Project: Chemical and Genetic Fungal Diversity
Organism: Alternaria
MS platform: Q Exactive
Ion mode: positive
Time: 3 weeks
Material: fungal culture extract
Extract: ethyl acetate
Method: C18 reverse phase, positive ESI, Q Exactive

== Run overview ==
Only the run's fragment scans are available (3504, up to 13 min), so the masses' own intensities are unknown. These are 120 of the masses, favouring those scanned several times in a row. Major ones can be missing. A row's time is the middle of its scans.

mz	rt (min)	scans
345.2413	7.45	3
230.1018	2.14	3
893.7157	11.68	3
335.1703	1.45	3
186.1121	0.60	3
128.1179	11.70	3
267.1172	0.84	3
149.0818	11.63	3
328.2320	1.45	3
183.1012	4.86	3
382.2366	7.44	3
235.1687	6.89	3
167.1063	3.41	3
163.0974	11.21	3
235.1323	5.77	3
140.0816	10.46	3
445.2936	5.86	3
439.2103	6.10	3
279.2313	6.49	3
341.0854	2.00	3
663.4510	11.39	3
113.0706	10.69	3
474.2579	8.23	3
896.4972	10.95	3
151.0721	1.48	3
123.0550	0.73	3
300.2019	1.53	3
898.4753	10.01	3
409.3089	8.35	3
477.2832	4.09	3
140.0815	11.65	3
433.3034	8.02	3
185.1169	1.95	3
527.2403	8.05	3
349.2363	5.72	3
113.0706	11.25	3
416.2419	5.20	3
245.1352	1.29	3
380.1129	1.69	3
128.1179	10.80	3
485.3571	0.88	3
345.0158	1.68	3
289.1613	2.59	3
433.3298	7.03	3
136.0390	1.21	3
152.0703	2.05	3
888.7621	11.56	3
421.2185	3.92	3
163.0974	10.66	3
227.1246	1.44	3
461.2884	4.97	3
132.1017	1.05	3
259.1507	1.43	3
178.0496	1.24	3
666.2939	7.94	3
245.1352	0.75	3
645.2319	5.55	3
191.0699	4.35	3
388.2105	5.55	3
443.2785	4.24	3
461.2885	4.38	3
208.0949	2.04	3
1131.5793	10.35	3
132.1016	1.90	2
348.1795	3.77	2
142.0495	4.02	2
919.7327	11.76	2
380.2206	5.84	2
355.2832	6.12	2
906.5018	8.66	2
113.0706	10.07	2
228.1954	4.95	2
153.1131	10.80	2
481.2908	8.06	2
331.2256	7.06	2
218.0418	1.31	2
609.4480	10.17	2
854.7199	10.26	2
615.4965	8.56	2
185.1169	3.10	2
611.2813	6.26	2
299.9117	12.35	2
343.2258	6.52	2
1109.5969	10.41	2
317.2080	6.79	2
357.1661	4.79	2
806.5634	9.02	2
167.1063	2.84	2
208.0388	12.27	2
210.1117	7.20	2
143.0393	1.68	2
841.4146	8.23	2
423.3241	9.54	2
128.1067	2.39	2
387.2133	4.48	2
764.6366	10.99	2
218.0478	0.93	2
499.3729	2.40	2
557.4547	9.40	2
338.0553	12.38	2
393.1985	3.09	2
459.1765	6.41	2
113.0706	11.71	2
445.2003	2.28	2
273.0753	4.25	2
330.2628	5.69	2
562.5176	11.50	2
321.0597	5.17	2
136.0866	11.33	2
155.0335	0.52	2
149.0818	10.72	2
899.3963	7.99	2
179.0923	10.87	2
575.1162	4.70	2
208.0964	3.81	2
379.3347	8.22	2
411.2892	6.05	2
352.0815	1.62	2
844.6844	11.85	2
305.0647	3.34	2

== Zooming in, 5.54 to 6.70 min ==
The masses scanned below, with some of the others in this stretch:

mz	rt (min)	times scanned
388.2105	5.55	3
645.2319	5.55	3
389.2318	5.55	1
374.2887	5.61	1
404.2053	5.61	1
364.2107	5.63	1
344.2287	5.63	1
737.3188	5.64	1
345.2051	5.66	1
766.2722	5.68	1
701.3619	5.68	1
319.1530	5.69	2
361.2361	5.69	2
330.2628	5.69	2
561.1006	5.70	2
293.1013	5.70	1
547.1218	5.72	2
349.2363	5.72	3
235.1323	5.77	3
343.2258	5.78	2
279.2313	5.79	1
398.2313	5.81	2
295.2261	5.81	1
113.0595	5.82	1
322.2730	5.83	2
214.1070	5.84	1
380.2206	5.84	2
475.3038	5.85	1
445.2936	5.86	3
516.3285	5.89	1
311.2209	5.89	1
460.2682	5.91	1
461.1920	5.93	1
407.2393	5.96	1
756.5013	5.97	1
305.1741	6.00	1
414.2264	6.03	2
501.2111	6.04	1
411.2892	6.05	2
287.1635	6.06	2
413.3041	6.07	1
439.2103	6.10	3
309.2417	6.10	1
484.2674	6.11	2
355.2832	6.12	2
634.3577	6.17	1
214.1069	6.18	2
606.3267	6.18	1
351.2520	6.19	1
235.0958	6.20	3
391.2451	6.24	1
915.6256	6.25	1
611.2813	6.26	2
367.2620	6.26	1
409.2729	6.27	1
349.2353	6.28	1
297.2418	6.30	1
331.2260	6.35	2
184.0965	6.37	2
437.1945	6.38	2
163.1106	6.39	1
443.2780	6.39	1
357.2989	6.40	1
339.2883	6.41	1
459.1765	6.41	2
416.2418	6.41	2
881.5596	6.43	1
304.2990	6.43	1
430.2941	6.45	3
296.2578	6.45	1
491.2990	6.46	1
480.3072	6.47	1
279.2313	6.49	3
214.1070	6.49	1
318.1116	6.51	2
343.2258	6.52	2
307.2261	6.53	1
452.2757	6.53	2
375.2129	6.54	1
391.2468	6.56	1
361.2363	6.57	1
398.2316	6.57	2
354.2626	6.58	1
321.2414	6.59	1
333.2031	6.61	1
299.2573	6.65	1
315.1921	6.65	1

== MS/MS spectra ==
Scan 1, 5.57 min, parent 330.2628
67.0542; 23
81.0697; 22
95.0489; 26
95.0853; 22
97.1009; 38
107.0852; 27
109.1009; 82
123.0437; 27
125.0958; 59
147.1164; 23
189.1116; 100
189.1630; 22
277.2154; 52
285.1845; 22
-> Ion C18H36NO4+, likely [M+NH4]+ of C18H32O4; structure open.
Peak formulas, by exact mass: 67.0542 = C5H7+ | 81.0697 = C6H9+ | 95.0489 = C6H7O+ | 95.0853 = C7H11+ | 97.1009 = C7H13+ | 107.0852 = C8H11+ | 109.1009 = C8H13+ | 123.0437 = C7H7O2+ | 125.0958 = C8H13O+ | 147.1164 = C11H15+ | 189.1116 = C9H17O4+ (loss of C9H19N) | 277.2154 = C18H29O2+ (loss of 2 H2O + NH3)

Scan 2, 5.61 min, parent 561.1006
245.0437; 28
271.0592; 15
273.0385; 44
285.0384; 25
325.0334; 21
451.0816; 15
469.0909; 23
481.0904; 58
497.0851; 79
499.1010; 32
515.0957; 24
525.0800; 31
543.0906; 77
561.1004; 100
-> Ion C29H21O12+, likely [M+H]+ of C29H20O12; structure open.
Peak formulas, by exact mass: 245.0437 = C13H9O5+ | 271.0592 = C15H11O5+ | 273.0385 = C14H9O6+ | 285.0384 = C15H9O6+ | 325.0334 = C17H9O7+ | 451.0816 = C27H15O7+ (loss of C2H6O5) | 469.0909 = C27H17O8+ (loss of C2H4O4) | 481.0904 = C28H17O8+ (loss of CH4O4) | 497.0851 = C28H17O9+ (loss of CH2O2 + H2O) | 499.1010 = C28H19O9+ (loss of CH2O3) | 515.0957 = C28H19O10+ (loss of CH2O2) | 525.0800 = C29H17O10+ (loss of 2 H2O) | 543.0906 = C29H19O11+ (loss of H2O) | 561.1004 = precursor
Candidates for C29H20O12 [M+H]+, with the chance of each: Alternarlactone B, COc1cc(O)c2c(c1)C1=CC(=O)C3(O)Oc4c(O)cc5oc(=O)c6c(O)cc(OC)cc6c5c4C3C1(C)OC2=O, p=13% | Verrulactone E, COc1cc(O)c2c(c1)C1=CC(=O)C3(O)c4c(OC)cc(O)c5c(=O)oc6cc(O)c(O)c(c6c45)C3C1(C)OC2=O, p=10% | none of these, p=77%

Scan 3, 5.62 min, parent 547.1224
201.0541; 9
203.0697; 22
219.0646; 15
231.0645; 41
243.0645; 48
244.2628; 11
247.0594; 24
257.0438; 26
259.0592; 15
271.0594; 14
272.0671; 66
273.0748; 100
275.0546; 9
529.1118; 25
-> Ion formula C29H23O11+; adduct and structure open.
Peak formulas, by exact mass: 201.0541 = C12H9O3+ | 203.0697 = C12H11O3+ | 219.0646 = C12H11O4+ | 231.0645 = C13H11O4+ | 243.0645 = C14H11O4+ | 247.0594 = C13H11O5+ | 257.0438 = C14H9O5+ | 259.0592 = C14H11O5+ | 271.0594 = C15H11O5+ | 272.0671 = C15H12O5+• | 273.0748 = C15H13O5+ | 275.0546 = C14H11O6+ | 529.1118 = C29H21O10+ (loss of H2O)

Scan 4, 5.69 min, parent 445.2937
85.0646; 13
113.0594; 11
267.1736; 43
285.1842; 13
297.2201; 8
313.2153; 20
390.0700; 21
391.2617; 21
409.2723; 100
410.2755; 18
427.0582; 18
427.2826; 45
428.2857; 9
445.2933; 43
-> Ion formula C27H41O5+; adduct and structure open.
Peak formulas, by exact mass: 85.0646 = C5H9O+ | 113.0594 = C6H9O2+ | 267.1736 = C19H23O+ (loss of C8H18O4) | 285.1842 = C19H25O2+ (loss of C8H16O3) | 297.2201 = C21H29O+ (loss of C6H12O4) | 313.2153 = C21H29O2+ (loss of C6H12O3) | 391.2617 = C27H35O2+ (loss of 3 H2O) | 409.2723 = C27H37O3+ (loss of 2 H2O) | 427.2826 = C27H39O4+ (loss of H2O) | 445.2933 = precursor

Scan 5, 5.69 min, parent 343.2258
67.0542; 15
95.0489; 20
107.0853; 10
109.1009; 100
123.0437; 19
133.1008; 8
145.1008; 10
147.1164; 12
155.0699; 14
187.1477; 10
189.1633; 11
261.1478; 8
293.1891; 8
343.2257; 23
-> Ion formula C22H31O3+; adduct and structure open.
Peak formulas, by exact mass: 67.0542 = C5H7+ | 95.0489 = C6H7O+ | 107.0853 = C8H11+ | 109.1009 = C8H13+ | 123.0437 = C7H7O2+ | 133.1008 = C10H13+ | 145.1008 = C11H13+ (loss of C11H18O3) | 147.1164 = C11H15+ (loss of C11H16O3) | 155.0699 = C8H11O3+ (loss of C14H20) | 187.1477 = C14H19+ (loss of C8H12O3) | 189.1633 = C14H21+ (loss of C8H10O3) | 261.1478 = C16H21O3+ (loss of C6H10) | 293.1891 = C21H25O+ | 343.2257 = precursor

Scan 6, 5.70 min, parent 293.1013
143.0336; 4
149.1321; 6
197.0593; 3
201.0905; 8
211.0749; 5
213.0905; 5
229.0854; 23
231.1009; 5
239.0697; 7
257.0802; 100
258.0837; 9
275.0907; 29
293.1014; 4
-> Neutral formula C15H16O6 ([M+H]+); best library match Altenuene, SMILES COc1cc(O)c2c(c1)C1=CC(O)C(O)CC1(C)OC2=O. Stereochemistry is not determined.
Peak formulas, by exact mass: 197.0593 = C13H9O2+ | 201.0905 = C13H13O2+ (loss of C2H4O4) | 211.0749 = C14H11O2+ | 213.0905 = C14H13O2+ (loss of CH4O4) | 229.0854 = C14H13O3+ (loss of CH2O2 + H2O) | 231.1009 = C14H15O3+ (loss of CH2O3) | 239.0697 = C15H11O3+ (loss of 3 H2O) | 257.0802 = C15H13O4+ (loss of 2 H2O) | 275.0907 = C15H15O5+ (loss of H2O) | 293.1014 = precursor

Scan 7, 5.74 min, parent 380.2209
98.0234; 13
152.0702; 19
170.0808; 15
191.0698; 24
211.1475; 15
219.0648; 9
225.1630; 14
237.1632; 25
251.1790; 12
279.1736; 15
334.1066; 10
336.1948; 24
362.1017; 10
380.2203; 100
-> Ion formula C24H30NO3+; adduct and structure open.
Peak formulas, by exact mass: 98.0234 = C4H4NO2+ | 152.0702 = C8H10NO2+ | 170.0808 = C8H12NO3+ | 191.0698 = C11H11O3+ (loss of C13H19N) | 211.1475 = C16H19+ (loss of C8H11NO3) | 225.1630 = C17H21+ (loss of C7H9NO3) | 237.1632 = C18H21+ (loss of C6H9NO3) | 251.1790 = C19H23+ (loss of C5H7NO3) | 279.1736 = C20H23O+ (loss of C4H7NO2) | 336.1948 = C22H26NO2+ (loss of C2H4O) | 380.2203 = precursor

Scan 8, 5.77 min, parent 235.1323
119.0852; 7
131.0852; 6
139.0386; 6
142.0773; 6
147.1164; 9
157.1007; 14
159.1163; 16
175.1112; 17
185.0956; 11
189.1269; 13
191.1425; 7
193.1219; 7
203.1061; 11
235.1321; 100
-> Ion formula C14H19O3+; adduct and structure open.
Peak formulas, by exact mass: 119.0852 = C9H11+ (loss of C5H8O3) | 131.0852 = C10H11+ (loss of C4H8O3) | 139.0386 = C7H7O3+ (loss of C7H12) | 142.0773 = C11H10+• | 147.1164 = C11H15+ (loss of C3H4O3) | 157.1007 = C12H13+ (loss of C2H6O3) | 159.1163 = C12H15+ (loss of C2H4O3) | 175.1112 = C12H15O+ (loss of C2H4O2) | 185.0956 = C13H13O+ | 189.1269 = C13H17O+ (loss of CH2O2) | 191.1425 = C13H19O+ (loss of CO2) | 193.1219 = C12H17O2+ (loss of C2H2O) | 203.1061 = C13H15O2+ (loss of CH4O) | 235.1321 = precursor

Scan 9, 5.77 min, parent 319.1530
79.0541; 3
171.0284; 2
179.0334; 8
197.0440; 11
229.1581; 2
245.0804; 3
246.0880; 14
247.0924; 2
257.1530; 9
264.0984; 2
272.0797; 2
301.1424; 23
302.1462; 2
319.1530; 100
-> Ion C18H23O5+, likely [M+H]+ of C18H22O5; structure open.
Peak formulas, by exact mass: 79.0541 = C6H7+ | 171.0284 = C7H7O5+ (loss of C11H16) | 179.0334 = C9H7O4+ (loss of C9H16O) | 197.0440 = C9H9O5+ (loss of C9H14) | 229.1581 = C16H21O+ (loss of C2H2O4) | 245.0804 = C14H13O4+ (loss of C4H10O) | 246.0880 = C14H14O4+• | 257.1530 = C17H21O2+ (loss of CH2O3) | 301.1424 = C18H21O4+ (loss of H2O) | 319.1530 = precursor

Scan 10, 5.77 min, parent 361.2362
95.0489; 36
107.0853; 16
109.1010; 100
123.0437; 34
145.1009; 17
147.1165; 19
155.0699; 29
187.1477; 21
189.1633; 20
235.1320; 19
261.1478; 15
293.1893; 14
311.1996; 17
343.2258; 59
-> Ion formula C22H33O4+; adduct and structure open.
Peak formulas, by exact mass: 95.0489 = C6H7O+ | 107.0853 = C8H11+ | 109.1010 = C8H13+ | 123.0437 = C7H7O2+ | 145.1009 = C11H13+ | 147.1165 = C11H15+ | 155.0699 = C8H11O3+ | 187.1477 = C14H19+ (loss of C8H14O4) | 189.1633 = C14H21+ (loss of C8H12O4) | 235.1320 = C14H19O3+ (loss of C8H14O) | 261.1478 = C16H21O3+ (loss of C6H12O) | 293.1893 = C21H25O+ | 311.1996 = C21H27O2+ | 343.2258 = C22H31O3+ (loss of H2O)

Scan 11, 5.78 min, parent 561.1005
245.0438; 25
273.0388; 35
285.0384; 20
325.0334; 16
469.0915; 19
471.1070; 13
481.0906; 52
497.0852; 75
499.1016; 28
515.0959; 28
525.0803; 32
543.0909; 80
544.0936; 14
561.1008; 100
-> Ion formula C29H21O12+; adduct and structure open.
Peak formulas, by exact mass: 245.0438 = C13H9O5+ | 273.0388 = C14H9O6+ | 285.0384 = C15H9O6+ | 325.0334 = C17H9O7+ | 469.0915 = C27H17O8+ (loss of C2H4O4) | 471.1070 = C27H19O8+ (loss of C2H2O4) | 481.0906 = C28H17O8+ (loss of CH4O4) | 497.0852 = C28H17O9+ (loss of CH2O2 + H2O) | 499.1016 = C28H19O9+ (loss of CH2O3) | 515.0959 = C28H19O10+ (loss of CH2O2) | 525.0803 = C29H17O10+ (loss of 2 H2O) | 543.0909 = C29H19O11+ (loss of H2O) | 561.1008 = precursor

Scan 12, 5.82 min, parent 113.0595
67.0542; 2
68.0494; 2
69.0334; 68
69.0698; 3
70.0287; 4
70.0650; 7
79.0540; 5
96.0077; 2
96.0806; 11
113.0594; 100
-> Ion formula C6H9O2+; adduct and structure open. Possibly formed in the source.
Peak formulas, by exact mass: 69.0334 = C4H5O+ (loss of C2H4O) | 69.0698 = C5H9+ (loss of CO2) | 113.0594 = precursor

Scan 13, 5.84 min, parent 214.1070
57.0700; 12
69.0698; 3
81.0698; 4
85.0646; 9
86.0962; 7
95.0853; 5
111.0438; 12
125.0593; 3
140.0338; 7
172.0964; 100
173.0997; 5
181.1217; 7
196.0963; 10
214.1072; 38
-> Ion formula C10H16NO4+; adduct and structure open.
Peak formulas, by exact mass: 57.0700 = C4H9+ (loss of C6H7NO4) | 85.0646 = C5H9O+ (loss of C5H7NO3) | 86.0962 = C5H12N+ (loss of C5H4O4) | 95.0853 = C7H11+ (loss of C3H5NO4) | 111.0438 = C6H7O2+ (loss of C4H9NO2) | 140.0338 = C6H6NO3+ (loss of C4H10O) | 172.0964 = C8H14NO3+ (loss of C2H2O) | 196.0963 = C10H14NO3+ (loss of H2O) | 214.1072 = precursor

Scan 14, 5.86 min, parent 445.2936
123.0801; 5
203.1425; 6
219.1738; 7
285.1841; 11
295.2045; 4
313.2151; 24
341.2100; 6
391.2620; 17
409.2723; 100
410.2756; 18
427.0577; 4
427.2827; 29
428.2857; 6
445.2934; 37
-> Ion formula C27H41O5+; adduct and structure open.
Peak formulas, by exact mass: 123.0801 = C8H11O+ | 203.1425 = C14H19O+ | 219.1738 = C15H23O+ | 285.1841 = C19H25O2+ (loss of C8H16O3) | 313.2151 = C21H29O2+ (loss of C6H12O3) | 341.2100 = C22H29O3+ (loss of C5H12O2) | 391.2620 = C27H35O2+ (loss of 3 H2O) | 409.2723 = C27H37O3+ (loss of 2 H2O) | 427.2827 = C27H39O4+ (loss of H2O) | 445.2934 = precursor

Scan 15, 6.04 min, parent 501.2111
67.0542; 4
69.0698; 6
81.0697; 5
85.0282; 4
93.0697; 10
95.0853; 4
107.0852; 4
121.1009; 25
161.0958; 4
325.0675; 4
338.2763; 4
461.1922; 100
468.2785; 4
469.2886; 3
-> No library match. No formula scored well. Fragments with one fitting formula: 121.1009 C9H13+, 93.0697 C7H9+, 69.0698 C5H9+.

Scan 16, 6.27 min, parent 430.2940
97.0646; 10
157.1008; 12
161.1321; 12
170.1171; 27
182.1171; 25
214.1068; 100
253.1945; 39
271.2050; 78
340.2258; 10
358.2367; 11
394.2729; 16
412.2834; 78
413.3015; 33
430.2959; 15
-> Level 3: C26H39NO4 | [M+H]+ | CCC(C)c1c(O)c(C(=O)C2C3C(C)CC(C)CC3C=CC2C2(C)OC2C)c(O)n1C or isomer.
Peak formulas, by exact mass: 97.0646 = C6H9O+ | 161.1321 = C12H17+ | 170.1171 = C9H16NO2+ | 182.1171 = C10H16NO2+ | 214.1068 = C10H16NO4+ | 340.2258 = C22H30NO2+ (loss of C4H10O2) | 358.2367 = C22H32NO3+ (loss of C4H8O) | 394.2729 = C26H36NO2+ (loss of 2 H2O) | 412.2834 = C26H38NO3+ (loss of H2O) | 430.2959 = precursor

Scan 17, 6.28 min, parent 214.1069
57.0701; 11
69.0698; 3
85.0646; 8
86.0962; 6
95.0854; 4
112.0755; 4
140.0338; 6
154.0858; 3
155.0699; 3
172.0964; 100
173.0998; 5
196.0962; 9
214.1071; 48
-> Ion formula C10H16NO4+; adduct and structure open. Possibly formed in the source.
Peak formulas, by exact mass: 57.0701 = C4H9+ (loss of C6H7NO4) | 85.0646 = C5H9O+ (loss of C5H7NO3) | 86.0962 = C5H12N+ (loss of C5H4O4) | 140.0338 = C6H6NO3+ (loss of C4H10O) | 172.0964 = C8H14NO3+ (loss of C2H2O) | 196.0962 = C10H14NO3+ (loss of H2O) | 214.1071 = precursor

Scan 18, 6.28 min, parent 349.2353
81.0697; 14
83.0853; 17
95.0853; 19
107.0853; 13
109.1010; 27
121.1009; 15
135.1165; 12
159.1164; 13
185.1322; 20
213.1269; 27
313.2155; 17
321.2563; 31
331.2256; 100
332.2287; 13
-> Ion C21H33O4+, likely [M+H]+ of C21H32O4; structure open.
Peak formulas, by exact mass: 81.0697 = C6H9+ | 83.0853 = C6H11+ | 95.0853 = C7H11+ | 107.0853 = C8H11+ | 109.1010 = C8H13+ | 121.1009 = C9H13+ | 135.1165 = C10H15+ | 159.1164 = C12H15+ (loss of C9H18O4) | 185.1322 = C14H17+ (loss of C7H16O4) | 313.2155 = C21H29O2+ (loss of 2 H2O) | 331.2256 = C21H31O3+ (loss of H2O)

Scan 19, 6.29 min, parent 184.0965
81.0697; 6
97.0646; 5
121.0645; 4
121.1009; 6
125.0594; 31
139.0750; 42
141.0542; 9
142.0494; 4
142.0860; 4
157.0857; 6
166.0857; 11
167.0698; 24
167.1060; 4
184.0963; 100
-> Ion C9H14NO3+, likely [M+H]+ of C9H13NO3; structure open.
Peak formulas, by exact mass: 81.0697 = C6H9+ (loss of C3H5NO3) | 97.0646 = C6H9O+ (loss of C3H5NO2) | 121.0645 = C8H9O+ (loss of CH5NO2) | 125.0594 = C7H9O2+ (loss of C2H5NO) | 139.0750 = C8H11O2+ (loss of CH3NO) | 141.0542 = C7H9O3+ (loss of C2H5N) | 142.0494 = C6H8NO3+ (loss of C3H6) | 142.0860 = C7H12NO2+ (loss of C2H2O) | 157.0857 = C8H13O3+ (loss of HCN) | 166.0857 = C9H12NO2+ (loss of H2O) | 167.0698 = C9H11O3+ (loss of NH3) | 184.0963 = precursor
Candidates for C9H13NO3 [M+H]+, with the chance of each: 3-Aipta, CC(=O)C1=C(O)C(C(C)C)NC1=O, p=15% | none of these, p=85%

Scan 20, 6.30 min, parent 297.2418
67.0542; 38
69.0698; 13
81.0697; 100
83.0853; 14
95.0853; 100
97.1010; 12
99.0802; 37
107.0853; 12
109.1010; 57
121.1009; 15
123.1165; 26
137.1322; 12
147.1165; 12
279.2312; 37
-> Ion formula C18H33O3+; adduct and structure open.
Peak formulas, by exact mass: 67.0542 = C5H7+ | 69.0698 = C5H9+ | 81.0697 = C6H9+ | 83.0853 = C6H11+ | 95.0853 = C7H11+ | 97.1010 = C7H13+ | 99.0802 = C6H11O+ (loss of C12H22O2) | 107.0853 = C8H11+ (loss of C10H22O3) | 109.1010 = C8H13+ (loss of C10H20O3) | 121.1009 = C9H13+ (loss of C9H20O3) | 123.1165 = C9H15+ (loss of C9H18O3) | 137.1322 = C10H17+ (loss of C8H16O3) | 147.1165 = C11H15+ | 279.2312 = C18H31O2+ (loss of H2O)

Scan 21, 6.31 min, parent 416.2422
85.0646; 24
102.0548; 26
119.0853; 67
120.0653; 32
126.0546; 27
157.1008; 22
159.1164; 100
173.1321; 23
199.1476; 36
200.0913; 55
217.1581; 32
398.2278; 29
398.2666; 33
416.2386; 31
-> Ion C24H34NO5+, likely [M+H]+ of C24H33NO5; structure open.
Peak formulas, by exact mass: 85.0646 = C5H9O+ | 102.0548 = C4H8NO2+ | 119.0853 = C9H11+ | 120.0653 = C4H10NO3+ | 126.0546 = C6H8NO2+ | 157.1008 = C12H13+ | 159.1164 = C12H15+ | 173.1321 = C13H17+ | 199.1476 = C15H19+ | 200.0913 = C9H14NO4+ | 217.1581 = C15H21O+ (loss of C9H13NO4) | 416.2386 = precursor

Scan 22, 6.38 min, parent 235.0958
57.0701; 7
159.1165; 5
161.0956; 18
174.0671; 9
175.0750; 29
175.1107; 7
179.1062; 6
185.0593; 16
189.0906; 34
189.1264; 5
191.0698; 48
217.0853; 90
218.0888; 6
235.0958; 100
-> Ion C13H15O4+, likely [M+H]+ of C13H14O4; structure open.
Peak formulas, by exact mass: 57.0701 = C4H9+ (loss of C9H6O4) | 161.0956 = C11H13O+ (loss of C2H2O3) | 174.0671 = C11H10O2+• | 175.0750 = C11H11O2+ (loss of C2H4O2) | 179.1062 = C11H15O2+ (loss of C2O2) | 185.0593 = C12H9O2+ | 189.0906 = C12H13O2+ (loss of CH2O2) | 191.0698 = C11H11O3+ (loss of C2H4O) | 217.0853 = C13H13O3+ (loss of H2O) | 235.0958 = precursor

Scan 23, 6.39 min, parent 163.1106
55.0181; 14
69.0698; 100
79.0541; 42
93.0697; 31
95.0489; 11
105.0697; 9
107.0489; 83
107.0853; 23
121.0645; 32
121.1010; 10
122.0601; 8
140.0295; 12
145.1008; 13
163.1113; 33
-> Ion formula C11H15O+; adduct and structure open.
Peak formulas, by exact mass: 55.0181 = C3H3O+ (loss of C8H12) | 69.0698 = C5H9+ (loss of C6H6O) | 79.0541 = C6H7+ (loss of C5H8O) | 93.0697 = C7H9+ (loss of C4H6O) | 95.0489 = C6H7O+ (loss of C5H8) | 105.0697 = C8H9+ (loss of C3H6O) | 107.0489 = C7H7O+ (loss of C4H8) | 107.0853 = C8H11+ (loss of C3H4O) | 121.0645 = C8H9O+ (loss of C3H6) | 121.1010 = C9H13+ (loss of C2H2O) | 145.1008 = C11H13+ (loss of H2O) | 163.1113 = precursor

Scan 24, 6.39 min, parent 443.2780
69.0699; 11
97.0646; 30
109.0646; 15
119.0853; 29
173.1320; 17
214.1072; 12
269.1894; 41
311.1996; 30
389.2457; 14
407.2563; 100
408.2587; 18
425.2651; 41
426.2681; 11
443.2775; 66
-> Ion formula C27H39O5+; adduct and structure open.
Peak formulas, by exact mass: 69.0699 = C5H9+ | 97.0646 = C6H9O+ | 109.0646 = C7H9O+ | 119.0853 = C9H11+ | 173.1320 = C13H17+ | 269.1894 = C19H25O+ (loss of C8H14O4) | 311.1996 = C21H27O2+ (loss of C6H12O3) | 389.2457 = C27H33O2+ (loss of 3 H2O) | 407.2563 = C27H35O3+ (loss of 2 H2O) | 443.2775 = precursor

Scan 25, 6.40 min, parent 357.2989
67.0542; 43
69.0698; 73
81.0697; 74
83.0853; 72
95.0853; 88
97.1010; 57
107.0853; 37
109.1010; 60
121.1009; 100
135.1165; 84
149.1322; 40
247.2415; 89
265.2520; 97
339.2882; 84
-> Ion formula C21H41O4+; adduct and structure open.
Peak formulas, by exact mass: 67.0542 = C5H7+ | 69.0698 = C5H9+ | 81.0697 = C6H9+ | 83.0853 = C6H11+ | 95.0853 = C7H11+ | 97.1010 = C7H13+ | 107.0853 = C8H11+ | 109.1010 = C8H13+ | 121.1009 = C9H13+ | 135.1165 = C10H15+ | 149.1322 = C11H17+ | 247.2415 = C18H31+ | 265.2520 = C18H33O+ (loss of C3H8O3) | 339.2882 = C21H39O3+ (loss of H2O)

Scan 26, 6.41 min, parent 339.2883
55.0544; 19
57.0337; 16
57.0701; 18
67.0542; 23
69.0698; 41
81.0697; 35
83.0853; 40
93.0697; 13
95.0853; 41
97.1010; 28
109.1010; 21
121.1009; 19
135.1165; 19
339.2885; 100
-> Ion formula C21H39O3+; adduct and structure open. Class: Glycerolipids.
Peak formulas, by exact mass: 55.0544 = C4H7+ | 57.0337 = C3H5O+ | 57.0701 = C4H9+ | 67.0542 = C5H7+ | 69.0698 = C5H9+ | 81.0697 = C6H9+ | 83.0853 = C6H11+ | 93.0697 = C7H9+ | 95.0853 = C7H11+ | 97.1010 = C7H13+ | 109.1010 = C8H13+ | 121.1009 = C9H13+ | 135.1165 = C10H15+ | 339.2885 = precursor

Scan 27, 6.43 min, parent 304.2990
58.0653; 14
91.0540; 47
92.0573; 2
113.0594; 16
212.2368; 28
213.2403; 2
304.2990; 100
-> [M]+ of C21H38N: Benzododecinium, CCCCCCCCCCCC[N+](C)(C)Cc1ccccc1, or an isomer much like it.
Peak formulas, by exact mass: 58.0653 = C3H8N+ | 91.0540 = C7H7+ | 212.2368 = C14H30N+ (loss of C7H8) | 304.2990 = precursor

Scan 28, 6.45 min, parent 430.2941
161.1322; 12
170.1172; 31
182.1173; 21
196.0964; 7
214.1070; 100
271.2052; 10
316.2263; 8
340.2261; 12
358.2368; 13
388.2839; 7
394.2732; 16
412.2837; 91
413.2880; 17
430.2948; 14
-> Level 2: C26H39NO4 | [M+H]+ | CCC(C)c1c(O)c(C(=O)C2C3C(C)CC(C)CC3C=CC2C2(C)OC2C)c(O)n1C Regioisomers cannot be ruled out by MS2.
Peak formulas, by exact mass: 161.1322 = C12H17+ | 170.1172 = C9H16NO2+ from *c1c(O)c(C(C)CC)n(C)c1O | 182.1173 = C10H16NO2+ | 196.0964 = C10H14NO3+ from *C(=O)c1c(O)c(C(C)CC)n(C)c1O | 214.1070 = C10H16NO4+ | 316.2263 = C20H30NO2+ (loss of C6H10O2) | 340.2261 = C22H30NO2+ (loss of C4H10O2) | 358.2368 = C22H32NO3+ from *C1C=CC2CC(C)CC(C)C2C1C(=O)c1c(O)c(C(C)CC)n(C)c1O | 388.2839 = C24H38NO3+ (loss of C2H2O) | 394.2732 = C26H36NO2+ (loss of 2 H2O) | 412.2837 = C26H38NO3+ (loss of H2O) | 430.2948 = precursor

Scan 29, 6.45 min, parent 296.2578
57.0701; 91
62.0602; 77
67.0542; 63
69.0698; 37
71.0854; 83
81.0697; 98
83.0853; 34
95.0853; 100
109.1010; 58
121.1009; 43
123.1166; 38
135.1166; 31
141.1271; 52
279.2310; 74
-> Fragments are those of a N-acylethanolamine. Mass fits NAE 16:2, C18H33NO2, as [M+H]+. Double-bond position and branching are not determined.
Peak formulas, by exact mass: 57.0701 = C4H9+ | 62.0602 = C2H8NO+ | 67.0542 = C5H7+ | 69.0698 = C5H9+ | 71.0854 = C5H11+ | 81.0697 = C6H9+ | 83.0853 = C6H11+ | 95.0853 = C7H11+ | 109.1010 = C8H13+ (loss of C10H21NO2) | 121.1009 = C9H13+ (loss of C9H21NO2) | 123.1166 = C9H15+ (loss of C9H19NO2) | 135.1166 = C10H15+ (loss of C8H19NO2) | 141.1271 = C9H17O+ (loss of C9H17NO) | 279.2310 = C18H31O2+ (loss of NH3)

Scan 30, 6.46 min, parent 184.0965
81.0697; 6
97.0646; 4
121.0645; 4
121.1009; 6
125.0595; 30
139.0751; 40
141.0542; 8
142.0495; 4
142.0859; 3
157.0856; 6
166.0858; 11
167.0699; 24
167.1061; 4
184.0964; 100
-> Ion C9H14NO3+, likely [M+H]+ of C9H13NO3; structure open.
Peak formulas, by exact mass: 81.0697 = C6H9+ (loss of C3H5NO3) | 97.0646 = C6H9O+ (loss of C3H5NO2) | 121.0645 = C8H9O+ (loss of CH5NO2) | 125.0595 = C7H9O2+ (loss of C2H5NO) | 139.0751 = C8H11O2+ (loss of CH3NO) | 141.0542 = C7H9O3+ (loss of C2H5N) | 142.0495 = C6H8NO3+ (loss of C3H6) | 142.0859 = C7H12NO2+ (loss of C2H2O) | 157.0856 = C8H13O3+ (loss of HCN) | 166.0858 = C9H12NO2+ (loss of H2O) | 167.0699 = C9H11O3+ (loss of NH3) | 184.0964 = precursor
Candidates for C9H13NO3 [M+H]+, with the chance of each: 3-Aipta, CC(=O)C1=C(O)C(C(C)C)NC1=O, p=15% | none of these, p=85%

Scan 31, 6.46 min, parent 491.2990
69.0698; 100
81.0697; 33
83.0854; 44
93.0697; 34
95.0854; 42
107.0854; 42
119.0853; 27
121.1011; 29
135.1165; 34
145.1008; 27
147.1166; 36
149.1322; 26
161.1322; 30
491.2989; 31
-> Ion formula C28H43O7+; adduct and structure open.
Peak formulas, by exact mass: 69.0698 = C5H9+ | 81.0697 = C6H9+ | 83.0854 = C6H11+ | 93.0697 = C7H9+ | 95.0854 = C7H11+ | 107.0854 = C8H11+ | 119.0853 = C9H11+ | 121.1011 = C9H13+ | 135.1165 = C10H15+ | 145.1008 = C11H13+ | 147.1166 = C11H15+ | 149.1322 = C11H17+ | 161.1322 = C12H17+ | 491.2989 = precursor

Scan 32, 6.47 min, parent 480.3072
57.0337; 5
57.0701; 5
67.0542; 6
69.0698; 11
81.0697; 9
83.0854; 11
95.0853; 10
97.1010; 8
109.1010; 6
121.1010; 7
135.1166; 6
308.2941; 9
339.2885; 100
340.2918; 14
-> Fragments are those of a lysophosphatidylethanolamine. Mass fits LPE 18:1, C23H46NO7P, as [M+H]+.
Peak formulas, by exact mass: 57.0337 = C3H5O+ | 57.0701 = C4H9+ | 67.0542 = C5H7+ | 69.0698 = C5H9+ | 81.0697 = C6H9+ | 83.0854 = C6H11+ | 95.0853 = C7H11+ | 97.1010 = C7H13+ | 109.1010 = C8H13+ | 121.1010 = C9H13+ | 135.1166 = C10H15+ | 308.2941 = C20H38NO+ (loss of C3H9O6P) | 339.2885 = C21H39O3+ (loss of C2H8NO4P)

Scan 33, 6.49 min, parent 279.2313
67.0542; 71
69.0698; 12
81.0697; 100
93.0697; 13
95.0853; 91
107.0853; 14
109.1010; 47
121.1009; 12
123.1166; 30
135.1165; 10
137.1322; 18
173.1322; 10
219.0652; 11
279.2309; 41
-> Appears at about the same time as scan 29, and together they fit one molecule, C18H33NO2, as [M+H]+ there and [M+H-NH3]+ here. The ion is then C18H31O2+.
Peak formulas, by exact mass: 67.0542 = C5H7+ | 69.0698 = C5H9+ | 81.0697 = C6H9+ (loss of C12H22O2) | 93.0697 = C7H9+ (loss of C11H22O2) | 95.0853 = C7H11+ (loss of C11H20O2) | 107.0853 = C8H11+ (loss of C10H20O2) | 109.1010 = C8H13+ (loss of C10H18O2) | 121.1009 = C9H13+ (loss of C9H18O2) | 123.1166 = C9H15+ (loss of C9H16O2) | 135.1165 = C10H15+ (loss of C8H16O2) | 137.1322 = C10H17+ (loss of C8H14O2) | 279.2309 = precursor

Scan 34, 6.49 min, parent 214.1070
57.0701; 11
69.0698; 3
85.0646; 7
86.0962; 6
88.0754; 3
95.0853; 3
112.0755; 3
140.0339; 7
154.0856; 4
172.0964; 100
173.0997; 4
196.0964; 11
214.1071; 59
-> Ion formula C10H16NO4+; adduct and structure open.
Peak formulas, by exact mass: 57.0701 = C4H9+ (loss of C6H7NO4) | 85.0646 = C5H9O+ (loss of C5H7NO3) | 86.0962 = C5H12N+ (loss of C5H4O4) | 140.0339 = C6H6NO3+ (loss of C4H10O) | 172.0964 = C8H14NO3+ (loss of C2H2O) | 196.0964 = C10H14NO3+ (loss of H2O) | 214.1071 = precursor

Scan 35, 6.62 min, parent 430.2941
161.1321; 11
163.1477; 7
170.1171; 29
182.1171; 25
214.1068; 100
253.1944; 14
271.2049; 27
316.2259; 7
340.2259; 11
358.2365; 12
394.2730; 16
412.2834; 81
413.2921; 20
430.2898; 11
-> Level 2: C26H39NO4 | [M+H]+ | CCC(C)c1c(O)c(C(=O)C2C3C(C)CC(C)CC3C=CC2C2(C)OC2C)c(O)n1C Isomers are not excluded.
Peak formulas, by exact mass: 161.1321 = C12H17+ | 163.1477 = C12H19+ | 170.1171 = C9H16NO2+ from *c1c(O)c(C(C)CC)n(C)c1O | 182.1171 = C10H16NO2+ | 214.1068 = C10H16NO4+ | 316.2259 = C20H30NO2+ (loss of C6H10O2) | 340.2259 = C22H30NO2+ (loss of C4H10O2) | 358.2365 = C22H32NO3+ from *C1C=CC2CC(C)CC(C)C2C1C(=O)c1c(O)c(C(C)CC)n(C)c1O | 394.2730 = C26H36NO2+ (loss of 2 H2O) | 412.2834 = C26H38NO3+ (loss of H2O) | 430.2898 = precursor

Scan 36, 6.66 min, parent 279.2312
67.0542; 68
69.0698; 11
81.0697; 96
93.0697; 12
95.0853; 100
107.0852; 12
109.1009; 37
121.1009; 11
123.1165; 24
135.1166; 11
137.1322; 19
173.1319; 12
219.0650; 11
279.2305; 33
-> This mass peaks at the same time as that of scan 29, and the two masses fit one molecule, C18H33NO2, as [M+H]+ there and [M+H-NH3]+ here. So this ion is probably C18H31O2+.
Peak formulas, by exact mass: 67.0542 = C5H7+ | 69.0698 = C5H9+ | 81.0697 = C6H9+ (loss of C12H22O2) | 93.0697 = C7H9+ (loss of C11H22O2) | 95.0853 = C7H11+ (loss of C11H20O2) | 107.0852 = C8H11+ (loss of C10H20O2) | 109.1009 = C8H13+ (loss of C10H18O2) | 121.1009 = C9H13+ (loss of C9H18O2) | 123.1165 = C9H15+ (loss of C9H16O2) | 135.1166 = C10H15+ (loss of C8H16O2) | 137.1322 = C10H17+ (loss of C8H14O2) | 279.2305 = precursor

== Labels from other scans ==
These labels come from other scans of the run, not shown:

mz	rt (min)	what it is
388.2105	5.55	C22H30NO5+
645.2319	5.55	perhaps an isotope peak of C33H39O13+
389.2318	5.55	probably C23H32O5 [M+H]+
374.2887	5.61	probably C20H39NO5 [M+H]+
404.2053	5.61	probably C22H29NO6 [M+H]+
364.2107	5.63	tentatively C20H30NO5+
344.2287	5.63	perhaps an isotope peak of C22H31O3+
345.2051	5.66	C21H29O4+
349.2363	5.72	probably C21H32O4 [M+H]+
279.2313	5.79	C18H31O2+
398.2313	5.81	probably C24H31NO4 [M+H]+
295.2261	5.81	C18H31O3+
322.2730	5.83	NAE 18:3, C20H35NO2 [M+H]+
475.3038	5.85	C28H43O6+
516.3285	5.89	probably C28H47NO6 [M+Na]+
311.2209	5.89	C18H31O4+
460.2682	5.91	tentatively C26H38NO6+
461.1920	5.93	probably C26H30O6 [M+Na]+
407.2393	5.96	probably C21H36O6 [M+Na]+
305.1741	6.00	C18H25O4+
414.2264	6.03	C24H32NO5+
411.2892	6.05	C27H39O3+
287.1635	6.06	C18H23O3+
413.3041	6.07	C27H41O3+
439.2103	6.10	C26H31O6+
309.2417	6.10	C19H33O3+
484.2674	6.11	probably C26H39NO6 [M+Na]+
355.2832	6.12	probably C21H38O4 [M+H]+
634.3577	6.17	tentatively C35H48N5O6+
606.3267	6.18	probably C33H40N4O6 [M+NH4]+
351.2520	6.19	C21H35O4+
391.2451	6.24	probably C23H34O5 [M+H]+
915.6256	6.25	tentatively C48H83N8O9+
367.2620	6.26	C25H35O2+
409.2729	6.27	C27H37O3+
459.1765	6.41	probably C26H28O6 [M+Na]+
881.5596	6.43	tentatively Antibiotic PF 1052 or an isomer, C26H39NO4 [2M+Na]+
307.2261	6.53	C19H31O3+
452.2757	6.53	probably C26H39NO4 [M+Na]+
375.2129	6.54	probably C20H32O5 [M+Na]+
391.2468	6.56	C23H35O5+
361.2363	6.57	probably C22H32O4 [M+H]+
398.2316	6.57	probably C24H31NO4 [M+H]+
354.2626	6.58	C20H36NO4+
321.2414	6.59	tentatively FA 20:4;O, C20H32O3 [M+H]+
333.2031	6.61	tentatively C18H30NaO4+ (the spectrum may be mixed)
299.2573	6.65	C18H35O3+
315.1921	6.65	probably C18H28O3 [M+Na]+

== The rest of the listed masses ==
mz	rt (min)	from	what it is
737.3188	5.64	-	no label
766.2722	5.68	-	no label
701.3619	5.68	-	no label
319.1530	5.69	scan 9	probably C18H22O5 [M+H]+
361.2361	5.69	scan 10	C22H33O4+
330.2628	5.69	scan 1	probably C18H32O4 [M+NH4]+
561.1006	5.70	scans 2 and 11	probably C29H20O12 [M+H]+
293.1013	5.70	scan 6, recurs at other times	putatively Altenuene, C15H16O6 [M+H]+ (perhaps background, or a peak's tail)
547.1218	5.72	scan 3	C29H23O11+
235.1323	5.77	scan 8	C14H19O3+
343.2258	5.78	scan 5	C22H31O3+
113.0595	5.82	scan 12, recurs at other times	C6H9O2+ (perhaps background, or a peak's tail)
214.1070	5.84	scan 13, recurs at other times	C10H16NO4+ (perhaps background, or a peak's tail)
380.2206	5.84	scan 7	C24H30NO3+
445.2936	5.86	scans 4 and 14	C27H41O5+
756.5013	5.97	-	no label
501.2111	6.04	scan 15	no label
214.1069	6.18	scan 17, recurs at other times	C10H16NO4+ (perhaps background, or a peak's tail)
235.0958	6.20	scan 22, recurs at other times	probably C13H14O4 [M+H]+ (perhaps background, or a peak's tail)
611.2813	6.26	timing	probably [M+Na]+ of the molecule that gives 606.3267 (C33H40N4O6)
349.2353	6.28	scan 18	probably C21H32O4 [M+H]+
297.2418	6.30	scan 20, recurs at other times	C18H33O3+ (perhaps background, or a peak's tail)
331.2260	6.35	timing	probably [M+H-H2O]+ of the molecule that gives 349.2353 (C21H32O4)
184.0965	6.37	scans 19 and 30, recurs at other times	probably C9H13NO3 [M+H]+ (perhaps background, or a peak's tail)
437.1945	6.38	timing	probably [M+H]+ of the molecule that gives 459.1765 (C26H28O6)
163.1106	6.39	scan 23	C11H15O+
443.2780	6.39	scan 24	C27H39O5+
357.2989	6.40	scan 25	C21H41O4+
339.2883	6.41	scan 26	C21H39O3+
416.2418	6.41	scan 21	probably C24H33NO5 [M+H]+
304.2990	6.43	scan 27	Benzododecinium or an isomer, C21H38N [M]+, usually a lab contaminant
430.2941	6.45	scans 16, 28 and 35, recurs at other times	putatively CCC(C)c1c(O)c(C(=O)C2C3C(C)CC(C)CC3C=CC2C2(C)OC2C)c(O)n1C, C26H39NO4 [M+H]+ (perhaps background, or a peak's tail)
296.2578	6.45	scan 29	NAE 16:2, C18H33NO2 [M+H]+
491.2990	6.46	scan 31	C28H43O7+
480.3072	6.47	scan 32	LPE 18:1, C23H46NO7P [M+H]+
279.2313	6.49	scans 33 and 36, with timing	probably [M+H-NH3]+ of the molecule that gives 296.2578 (NAE 16:2)
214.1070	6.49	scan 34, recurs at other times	C10H16NO4+ (perhaps background, or a peak's tail)
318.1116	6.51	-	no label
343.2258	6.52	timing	probably [M+H-H2O]+ of the molecule that gives 361.2363 (C22H32O4)

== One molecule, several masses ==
- At 6.18 min, 2 masses probably come from one molecule, C33H40N4O6: 606.3267 [M+NH4]+ and 611.2813 [M+Na]+.
- At 6.28 min, 2 masses probably come from one molecule, C21H32O4: 349.2353 [M+H]+ and 331.2260 [M+H-H2O]+.
- At 6.41 min, 2 masses probably come from one molecule, C26H28O6: 459.1765 [M+Na]+ and 437.1945 [M+H]+.
- At 6.45 min, 2 masses probably come from one molecule, NAE 16:2 (C18H33NO2): 296.2578 [M+H]+ and 279.2313 [M+H-NH3]+.
- At 6.57 min, 2 masses probably come from one molecule, C22H32O4: 361.2363 [M+H]+ and 343.2258 [M+H-H2O]+.